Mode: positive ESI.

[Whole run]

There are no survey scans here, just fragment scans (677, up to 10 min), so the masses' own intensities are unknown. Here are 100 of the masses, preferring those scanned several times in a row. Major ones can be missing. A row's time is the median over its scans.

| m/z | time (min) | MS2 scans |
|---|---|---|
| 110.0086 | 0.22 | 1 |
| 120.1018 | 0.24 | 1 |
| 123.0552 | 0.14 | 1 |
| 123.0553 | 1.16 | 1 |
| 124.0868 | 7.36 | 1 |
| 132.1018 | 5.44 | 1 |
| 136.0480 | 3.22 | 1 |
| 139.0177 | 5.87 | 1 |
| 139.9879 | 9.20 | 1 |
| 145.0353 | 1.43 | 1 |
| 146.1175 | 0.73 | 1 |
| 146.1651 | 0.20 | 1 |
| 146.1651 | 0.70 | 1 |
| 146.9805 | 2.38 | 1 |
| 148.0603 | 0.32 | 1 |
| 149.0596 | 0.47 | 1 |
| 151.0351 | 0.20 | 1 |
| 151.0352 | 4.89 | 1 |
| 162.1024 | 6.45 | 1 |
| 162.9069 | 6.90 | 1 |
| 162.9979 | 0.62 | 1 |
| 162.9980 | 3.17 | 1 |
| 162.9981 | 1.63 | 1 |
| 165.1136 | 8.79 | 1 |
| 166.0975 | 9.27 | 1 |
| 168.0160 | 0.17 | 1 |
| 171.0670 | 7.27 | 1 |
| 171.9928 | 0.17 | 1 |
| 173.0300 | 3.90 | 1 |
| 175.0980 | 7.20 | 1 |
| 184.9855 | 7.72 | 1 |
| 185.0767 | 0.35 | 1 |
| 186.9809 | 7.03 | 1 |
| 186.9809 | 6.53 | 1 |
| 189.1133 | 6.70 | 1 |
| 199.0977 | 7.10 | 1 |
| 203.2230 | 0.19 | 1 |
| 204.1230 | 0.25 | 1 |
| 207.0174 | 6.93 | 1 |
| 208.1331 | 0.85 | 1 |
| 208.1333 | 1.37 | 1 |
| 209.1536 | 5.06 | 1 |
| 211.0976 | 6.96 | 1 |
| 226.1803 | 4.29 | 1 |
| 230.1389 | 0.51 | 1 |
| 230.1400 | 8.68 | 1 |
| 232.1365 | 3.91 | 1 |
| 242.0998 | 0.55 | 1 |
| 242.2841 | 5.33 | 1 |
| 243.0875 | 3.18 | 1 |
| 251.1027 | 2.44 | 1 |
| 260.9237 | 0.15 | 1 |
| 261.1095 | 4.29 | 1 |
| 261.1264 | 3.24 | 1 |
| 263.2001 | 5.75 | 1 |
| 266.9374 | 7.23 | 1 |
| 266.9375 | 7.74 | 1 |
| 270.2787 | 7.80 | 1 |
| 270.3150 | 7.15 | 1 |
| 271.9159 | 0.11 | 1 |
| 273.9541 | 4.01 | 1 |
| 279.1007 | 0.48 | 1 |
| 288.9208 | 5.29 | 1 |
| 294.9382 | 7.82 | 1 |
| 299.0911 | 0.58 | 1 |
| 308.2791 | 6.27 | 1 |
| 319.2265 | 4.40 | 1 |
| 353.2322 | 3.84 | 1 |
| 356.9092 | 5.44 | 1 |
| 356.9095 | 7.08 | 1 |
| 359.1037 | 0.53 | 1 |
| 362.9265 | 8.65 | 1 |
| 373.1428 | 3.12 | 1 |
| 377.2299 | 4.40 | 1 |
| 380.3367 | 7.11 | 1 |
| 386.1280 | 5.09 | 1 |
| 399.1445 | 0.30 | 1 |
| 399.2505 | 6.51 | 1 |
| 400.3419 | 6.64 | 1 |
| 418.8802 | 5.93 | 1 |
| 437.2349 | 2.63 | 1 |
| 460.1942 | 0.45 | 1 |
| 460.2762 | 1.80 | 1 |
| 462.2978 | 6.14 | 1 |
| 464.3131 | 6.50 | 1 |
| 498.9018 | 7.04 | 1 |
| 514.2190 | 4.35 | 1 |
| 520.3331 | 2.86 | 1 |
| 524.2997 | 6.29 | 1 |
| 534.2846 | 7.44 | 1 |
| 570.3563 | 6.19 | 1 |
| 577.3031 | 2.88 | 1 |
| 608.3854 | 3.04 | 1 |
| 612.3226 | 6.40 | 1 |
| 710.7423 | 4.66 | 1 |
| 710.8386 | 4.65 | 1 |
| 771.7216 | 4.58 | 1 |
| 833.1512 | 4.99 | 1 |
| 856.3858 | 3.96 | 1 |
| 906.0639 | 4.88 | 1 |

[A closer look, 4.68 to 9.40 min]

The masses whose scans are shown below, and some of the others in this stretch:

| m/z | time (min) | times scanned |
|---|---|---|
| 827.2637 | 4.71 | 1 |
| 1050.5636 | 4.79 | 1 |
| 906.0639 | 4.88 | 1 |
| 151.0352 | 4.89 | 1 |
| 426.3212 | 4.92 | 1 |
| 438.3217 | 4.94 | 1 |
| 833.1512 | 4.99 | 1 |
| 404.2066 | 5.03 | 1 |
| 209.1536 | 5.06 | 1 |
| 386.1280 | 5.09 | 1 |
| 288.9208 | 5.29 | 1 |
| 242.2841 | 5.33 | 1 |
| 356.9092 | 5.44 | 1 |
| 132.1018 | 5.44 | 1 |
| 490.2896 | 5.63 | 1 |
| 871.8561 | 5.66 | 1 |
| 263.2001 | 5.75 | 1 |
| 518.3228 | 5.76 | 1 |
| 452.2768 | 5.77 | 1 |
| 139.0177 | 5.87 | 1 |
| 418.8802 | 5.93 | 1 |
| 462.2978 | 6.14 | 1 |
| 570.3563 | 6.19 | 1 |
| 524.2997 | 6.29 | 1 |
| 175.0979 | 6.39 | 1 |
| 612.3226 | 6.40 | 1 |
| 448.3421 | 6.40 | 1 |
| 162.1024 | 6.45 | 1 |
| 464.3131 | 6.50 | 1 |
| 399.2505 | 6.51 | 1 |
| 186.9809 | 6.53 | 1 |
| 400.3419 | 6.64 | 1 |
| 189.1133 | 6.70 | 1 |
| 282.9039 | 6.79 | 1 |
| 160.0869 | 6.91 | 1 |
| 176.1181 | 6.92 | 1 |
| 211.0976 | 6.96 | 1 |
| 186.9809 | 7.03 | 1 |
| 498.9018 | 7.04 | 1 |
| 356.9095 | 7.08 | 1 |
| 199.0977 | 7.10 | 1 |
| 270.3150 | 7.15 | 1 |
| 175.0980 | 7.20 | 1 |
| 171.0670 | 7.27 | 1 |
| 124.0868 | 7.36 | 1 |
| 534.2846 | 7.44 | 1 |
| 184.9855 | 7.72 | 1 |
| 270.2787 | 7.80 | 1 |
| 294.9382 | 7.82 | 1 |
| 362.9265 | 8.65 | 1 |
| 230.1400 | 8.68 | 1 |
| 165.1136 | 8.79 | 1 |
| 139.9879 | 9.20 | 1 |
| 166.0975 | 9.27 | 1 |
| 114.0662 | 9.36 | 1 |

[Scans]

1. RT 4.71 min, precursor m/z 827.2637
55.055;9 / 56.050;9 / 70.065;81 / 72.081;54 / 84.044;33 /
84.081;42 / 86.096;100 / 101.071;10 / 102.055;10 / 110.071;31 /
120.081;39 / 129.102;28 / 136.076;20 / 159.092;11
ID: Low-mass fragments fit 159.092 C10H11N2+, 136.076 C8H10NO+, 129.102 C6H13N2O+, 120.081 C8H10N+, 110.071 C5H8N3+, 102.055 C4H8NO2+, 101.071 C4H9N2O+, 86.096 C5H12N+, 84.081 C5H10N+, 84.044 C4H6NO+, 72.081 C4H10N+, 70.065 C4H8N+, 56.050 C3H6N+, 55.055 C4H7+.

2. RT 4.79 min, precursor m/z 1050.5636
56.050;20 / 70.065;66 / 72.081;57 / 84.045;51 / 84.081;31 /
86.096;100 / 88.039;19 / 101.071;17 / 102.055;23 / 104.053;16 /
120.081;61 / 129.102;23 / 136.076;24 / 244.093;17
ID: Low-mass fragments fit 136.076 C8H10NO+, 129.102 C6H13N2O+, 120.081 C8H10N+, 102.055 C4H8NO2+, 101.071 C4H9N2O+, 88.039 C3H6NO2+, 86.096 C5H12N+, 84.081 C5H10N+, 84.045 C4H6NO+, 72.081 C4H10N+, 70.065 C4H8N+, 56.050 C3H6N+.

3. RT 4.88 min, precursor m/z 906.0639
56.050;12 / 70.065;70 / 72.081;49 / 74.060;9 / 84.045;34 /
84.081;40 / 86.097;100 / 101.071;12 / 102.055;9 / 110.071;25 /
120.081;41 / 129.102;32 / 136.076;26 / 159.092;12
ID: Low-mass fragments fit 159.092 C10H11N2+, 136.076 C8H10NO+, 129.102 C6H13N2O+, 120.081 C8H10N+, 110.071 C5H8N3+, 102.055 C4H8NO2+, 101.071 C4H9N2O+, 86.097 C5H12N+, 84.081 C5H10N+, 84.045 C4H6NO+, 74.060 C3H8NO+, 72.081 C4H10N+, 70.065 C4H8N+, 56.050 C3H6N+.

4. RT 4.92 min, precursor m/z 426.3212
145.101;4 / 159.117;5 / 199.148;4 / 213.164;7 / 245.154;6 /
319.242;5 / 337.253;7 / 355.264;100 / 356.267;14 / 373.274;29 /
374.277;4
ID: [M+NH4]+ of cholic acid (C24H40O5); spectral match. C1(O)CCC2(C)C(C1)CC(O)C1C2CC(O)C2(C)C(C(C)CCC(=O)O)CCC12.
Peak formulas, by exact mass:
373.274: C24H37O3+ (2 H2O + NH3 lost)
355.264: C24H35O2+
337.253: C24H33O+
213.164: C16H21+
199.148: C15H19+
159.117: C12H15+
145.101: C11H13+

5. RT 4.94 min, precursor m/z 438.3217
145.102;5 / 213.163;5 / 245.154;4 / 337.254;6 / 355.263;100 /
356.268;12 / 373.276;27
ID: The ion is C25H44NO5+.
Peak formulas, by exact mass:
355.263: C24H35O2+
337.254: C24H33O+
213.163: C16H21+
145.102: C11H13+

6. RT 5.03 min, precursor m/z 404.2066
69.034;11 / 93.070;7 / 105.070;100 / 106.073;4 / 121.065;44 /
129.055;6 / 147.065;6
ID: Ion C22H30NO6+, likely [M+NH4]+ of C22H26O6; structure open.
Structure candidates for C22H26O6 [M+NH4]+, most likely first:
Cc1ccc(C2OC3COC(c4ccc(C)cc4)OC3C(C(O)CO)O2)cc1: 47%
Cc1ccc(C2OCC(C(O)C(O)C3COC(c4ccc(C)cc4)O3)O2)cc1: 9%
Cc1ccccc1C1OC2COC(c3ccccc3C)OC2C(C(O)CO)O1: 4%
Cc1ccc(C2OCC(C3OC(c4ccc(C)cc4)OC3C(O)CO)O2)cc1: 3%
not listed: 37%
Peak formulas, by exact mass:
147.065: C6H11O4+
129.055: C6H9O3+
121.065: C8H9O+
105.070: C8H9+
93.070: C7H9+
69.034: C4H5O+

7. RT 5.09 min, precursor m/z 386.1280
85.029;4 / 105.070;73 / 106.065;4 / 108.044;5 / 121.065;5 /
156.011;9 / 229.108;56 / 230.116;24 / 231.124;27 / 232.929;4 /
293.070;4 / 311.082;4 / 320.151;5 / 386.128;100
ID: Ion C18H20N5O3S+, likely [M+H]+ of C18H19N5O3S; structure open.
Peak formulas, by exact mass:
386.128: C18H20N5O3S+ precursor
320.151: C18H18N5O+ (H2O2S lost)
293.070: C12H13N4O3S+ (C6H7N lost)
231.124: C12H15N4O+
230.116: C12H14N4O+•
229.108: C12H13N4O+
156.011: C6H6NO2S+
121.065: C8H9O+
108.044: C6H6NO+
106.065: C7H8N+
105.070: C8H9+
85.029: C4H5O2+

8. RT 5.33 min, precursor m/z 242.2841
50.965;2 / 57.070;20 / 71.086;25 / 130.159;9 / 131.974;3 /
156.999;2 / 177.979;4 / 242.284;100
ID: The ion is C16H36N+.
Peak formulas, by exact mass:
242.284: C16H36N+ precursor
130.159: C8H20N+
71.086: C5H11+
57.070: C4H9+

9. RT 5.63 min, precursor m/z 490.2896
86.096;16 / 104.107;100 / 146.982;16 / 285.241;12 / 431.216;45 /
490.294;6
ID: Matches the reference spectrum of LPC 14:0: C22H46NO7P, ion [M+Na]+.
Peak formulas, by exact mass:
490.294: C22H46NNaO7P+ precursor
431.216: C19H37NaO7P+ (C3H9N lost)
146.982: C2H5NaO4P+
104.107: C5H14NO+
86.096: C5H12N+

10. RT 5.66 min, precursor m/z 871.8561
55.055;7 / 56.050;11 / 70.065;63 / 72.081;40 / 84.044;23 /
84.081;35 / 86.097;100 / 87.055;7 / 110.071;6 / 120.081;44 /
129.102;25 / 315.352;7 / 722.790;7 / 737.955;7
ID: Low-mass fragments fit 129.102 C6H13N2O+, 120.081 C8H10N+, 110.071 C5H8N3+, 87.055 C3H7N2O+, 86.097 C5H12N+, 84.081 C5H10N+, 84.044 C4H6NO+, 72.081 C4H10N+, 70.065 C4H8N+, 56.050 C3H6N+, 55.055 C4H7+.

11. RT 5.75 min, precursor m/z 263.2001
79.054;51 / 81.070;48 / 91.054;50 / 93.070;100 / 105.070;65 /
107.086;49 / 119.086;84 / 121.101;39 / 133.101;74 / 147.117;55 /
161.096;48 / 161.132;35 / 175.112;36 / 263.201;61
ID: The ion is C17H27O2+.
Peak formulas, by exact mass:
263.201: C17H27O2+ precursor
175.112: C12H15O+ (C5H12O lost)
161.132: C12H17+
161.096: C11H13O+
147.117: C11H15+
133.101: C10H13+
121.101: C9H13+
119.086: C9H11+
107.086: C8H11+
105.070: C8H9+
93.070: C7H9+
91.054: C7H7+
81.070: C6H9+
79.054: C6H7+

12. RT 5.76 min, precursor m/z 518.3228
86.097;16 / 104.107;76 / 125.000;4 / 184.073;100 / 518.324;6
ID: Fragments are those of a lysophosphatidylcholine. Mass fits LPC 18:3, C26H48NO7P, as [M+H]+.
Peak formulas, by exact mass:
518.324: C26H49NO7P+ precursor
184.073: C5H15NO4P+
125.000: C2H6O4P+
104.107: C5H14NO+
86.097: C5H12N+

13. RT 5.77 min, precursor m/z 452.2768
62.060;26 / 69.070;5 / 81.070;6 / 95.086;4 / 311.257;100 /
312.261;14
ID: LPE 16:1, C21H42NO7P, [M+H]+; lysophosphatidylethanolamine by its class-specific fragments.
Peak formulas, by exact mass:
311.257: C19H35O3+
95.086: C7H11+
81.070: C6H9+
69.070: C5H9+
62.060: C2H8NO+

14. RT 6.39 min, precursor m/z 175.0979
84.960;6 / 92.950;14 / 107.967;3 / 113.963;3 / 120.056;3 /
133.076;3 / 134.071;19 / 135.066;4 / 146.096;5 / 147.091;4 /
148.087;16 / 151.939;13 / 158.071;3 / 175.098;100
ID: The ion is C9H11N4+.
Peak formulas, by exact mass:
175.098: C9H11N4+ precursor
158.071: C9H8N3+ (NH3 lost)
148.087: C8H10N3+ (HCN lost)
135.066: C6H7N4+ (C3H4 lost)
134.071: C7H8N3+ (C2H3N lost)
133.076: C8H9N2+ (CH2N2 lost)
120.056: C6H6N3+ (C3H5N lost)

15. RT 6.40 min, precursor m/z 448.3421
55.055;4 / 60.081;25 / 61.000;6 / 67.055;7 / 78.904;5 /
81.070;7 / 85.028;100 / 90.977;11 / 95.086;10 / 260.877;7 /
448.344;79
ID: The ion is C27H46NO4+. Class: Fatty Acyls.
Peak formulas, by exact mass:
448.344: C27H46NO4+ precursor
95.086: C7H11+
85.028: C4H5O2+
81.070: C6H9+
67.055: C5H7+
60.081: C3H10N+
55.055: C4H7+

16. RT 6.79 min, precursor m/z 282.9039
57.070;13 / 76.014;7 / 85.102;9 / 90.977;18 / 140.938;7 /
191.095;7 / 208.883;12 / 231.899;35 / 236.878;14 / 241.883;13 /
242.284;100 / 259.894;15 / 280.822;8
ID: Low-mass fragments fit 57.070 C4H9+.

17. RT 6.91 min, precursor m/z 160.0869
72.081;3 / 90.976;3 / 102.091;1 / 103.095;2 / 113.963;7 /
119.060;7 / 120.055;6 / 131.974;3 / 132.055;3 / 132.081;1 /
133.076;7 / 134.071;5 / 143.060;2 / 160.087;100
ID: The ion is C9H10N3+.
Peak formulas, by exact mass:
160.087: C9H10N3+ precursor
143.060: C9H7N2+ (NH3 lost)
134.071: C7H8N3+ (C2H2 lost)
133.076: C8H9N2+ (HCN lost)
132.055: C7H6N3+ (C2H4 lost)
120.055: C6H6N3+ (C3H4 lost)
119.060: C7H7N2+ (C2H3N lost)

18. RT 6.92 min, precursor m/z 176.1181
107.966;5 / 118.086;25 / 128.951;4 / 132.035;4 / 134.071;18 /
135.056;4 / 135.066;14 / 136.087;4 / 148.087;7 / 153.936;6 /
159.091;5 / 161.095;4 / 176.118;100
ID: Ion formula probably C10H14N3+.

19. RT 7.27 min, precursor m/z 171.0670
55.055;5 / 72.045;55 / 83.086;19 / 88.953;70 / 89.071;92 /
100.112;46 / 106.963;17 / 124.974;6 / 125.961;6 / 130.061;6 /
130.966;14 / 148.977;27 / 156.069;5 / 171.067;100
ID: Low-mass fragments fit 83.086 C6H11+, 55.055 C4H7+.

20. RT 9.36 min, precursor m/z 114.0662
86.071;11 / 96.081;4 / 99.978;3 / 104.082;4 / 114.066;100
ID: Ion C4H8N3O+, likely [M+H]+ of C4H7N3O; structure open.
Structure candidates for C4H7N3O [M+H]+, most likely first:
Creatinine, Cn1cc(O)nc1N: 27%
not listed: 73%
Peak formulas, by exact mass:
114.066: C4H8N3O+ precursor
86.071: C3H8N3+ (CO lost)

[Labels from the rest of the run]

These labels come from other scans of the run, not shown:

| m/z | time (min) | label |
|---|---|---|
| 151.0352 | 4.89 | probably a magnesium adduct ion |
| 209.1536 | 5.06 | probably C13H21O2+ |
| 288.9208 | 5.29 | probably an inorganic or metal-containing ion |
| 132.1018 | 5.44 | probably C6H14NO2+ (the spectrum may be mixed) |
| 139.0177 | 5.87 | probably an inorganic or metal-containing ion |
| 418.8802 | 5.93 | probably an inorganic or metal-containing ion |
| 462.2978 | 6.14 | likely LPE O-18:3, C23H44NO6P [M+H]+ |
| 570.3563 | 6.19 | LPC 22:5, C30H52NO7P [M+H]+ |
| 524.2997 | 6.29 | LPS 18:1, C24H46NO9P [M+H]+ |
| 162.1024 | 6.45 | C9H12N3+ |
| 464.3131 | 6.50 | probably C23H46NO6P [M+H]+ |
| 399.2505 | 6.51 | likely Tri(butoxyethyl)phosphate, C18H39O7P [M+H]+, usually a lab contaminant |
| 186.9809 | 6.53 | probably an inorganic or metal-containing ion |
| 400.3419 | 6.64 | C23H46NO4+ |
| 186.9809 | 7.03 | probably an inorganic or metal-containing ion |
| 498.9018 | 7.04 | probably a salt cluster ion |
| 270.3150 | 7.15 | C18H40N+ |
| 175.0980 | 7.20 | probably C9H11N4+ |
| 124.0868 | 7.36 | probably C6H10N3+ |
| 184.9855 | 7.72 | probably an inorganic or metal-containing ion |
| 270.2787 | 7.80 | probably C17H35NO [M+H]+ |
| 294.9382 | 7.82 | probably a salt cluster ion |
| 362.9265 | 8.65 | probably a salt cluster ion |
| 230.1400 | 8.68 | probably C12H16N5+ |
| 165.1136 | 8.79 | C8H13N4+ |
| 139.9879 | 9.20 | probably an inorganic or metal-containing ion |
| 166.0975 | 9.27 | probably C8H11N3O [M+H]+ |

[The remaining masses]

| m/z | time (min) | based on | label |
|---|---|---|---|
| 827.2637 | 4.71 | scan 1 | unlabelled |
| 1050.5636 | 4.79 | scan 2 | unlabelled |
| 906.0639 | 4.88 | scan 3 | unlabelled |
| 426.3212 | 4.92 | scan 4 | putatively cholic acid, C24H40O5 [M+NH4]+ |
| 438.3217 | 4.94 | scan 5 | C25H44NO5+ |
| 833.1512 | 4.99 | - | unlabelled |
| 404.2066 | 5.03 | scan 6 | probably C22H26O6 [M+NH4]+ |
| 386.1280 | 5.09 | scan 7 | probably C18H19N5O3S [M+H]+ |
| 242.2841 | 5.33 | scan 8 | C16H36N+ |
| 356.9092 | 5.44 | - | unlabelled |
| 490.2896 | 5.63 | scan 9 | putatively LPC 14:0, C22H46NO7P [M+Na]+ |
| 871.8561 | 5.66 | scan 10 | unlabelled |
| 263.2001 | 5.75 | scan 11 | C17H27O2+ |
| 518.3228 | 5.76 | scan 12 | LPC 18:3, C26H48NO7P [M+H]+ |
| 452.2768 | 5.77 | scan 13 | LPE 16:1, C21H42NO7P [M+H]+ |
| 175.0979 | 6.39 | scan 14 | C9H11N4+ |
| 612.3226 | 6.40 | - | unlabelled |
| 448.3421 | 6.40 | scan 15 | C27H46NO4+ |
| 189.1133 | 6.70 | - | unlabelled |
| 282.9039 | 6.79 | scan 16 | unlabelled |
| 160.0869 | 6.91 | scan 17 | C9H10N3+ |
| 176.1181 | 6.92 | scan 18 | tentatively C10H14N3+ |
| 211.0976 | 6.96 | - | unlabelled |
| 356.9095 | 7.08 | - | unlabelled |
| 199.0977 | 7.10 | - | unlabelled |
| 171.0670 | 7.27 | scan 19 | unlabelled |
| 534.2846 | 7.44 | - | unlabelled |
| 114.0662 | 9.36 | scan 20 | probably C4H7N3O [M+H]+ |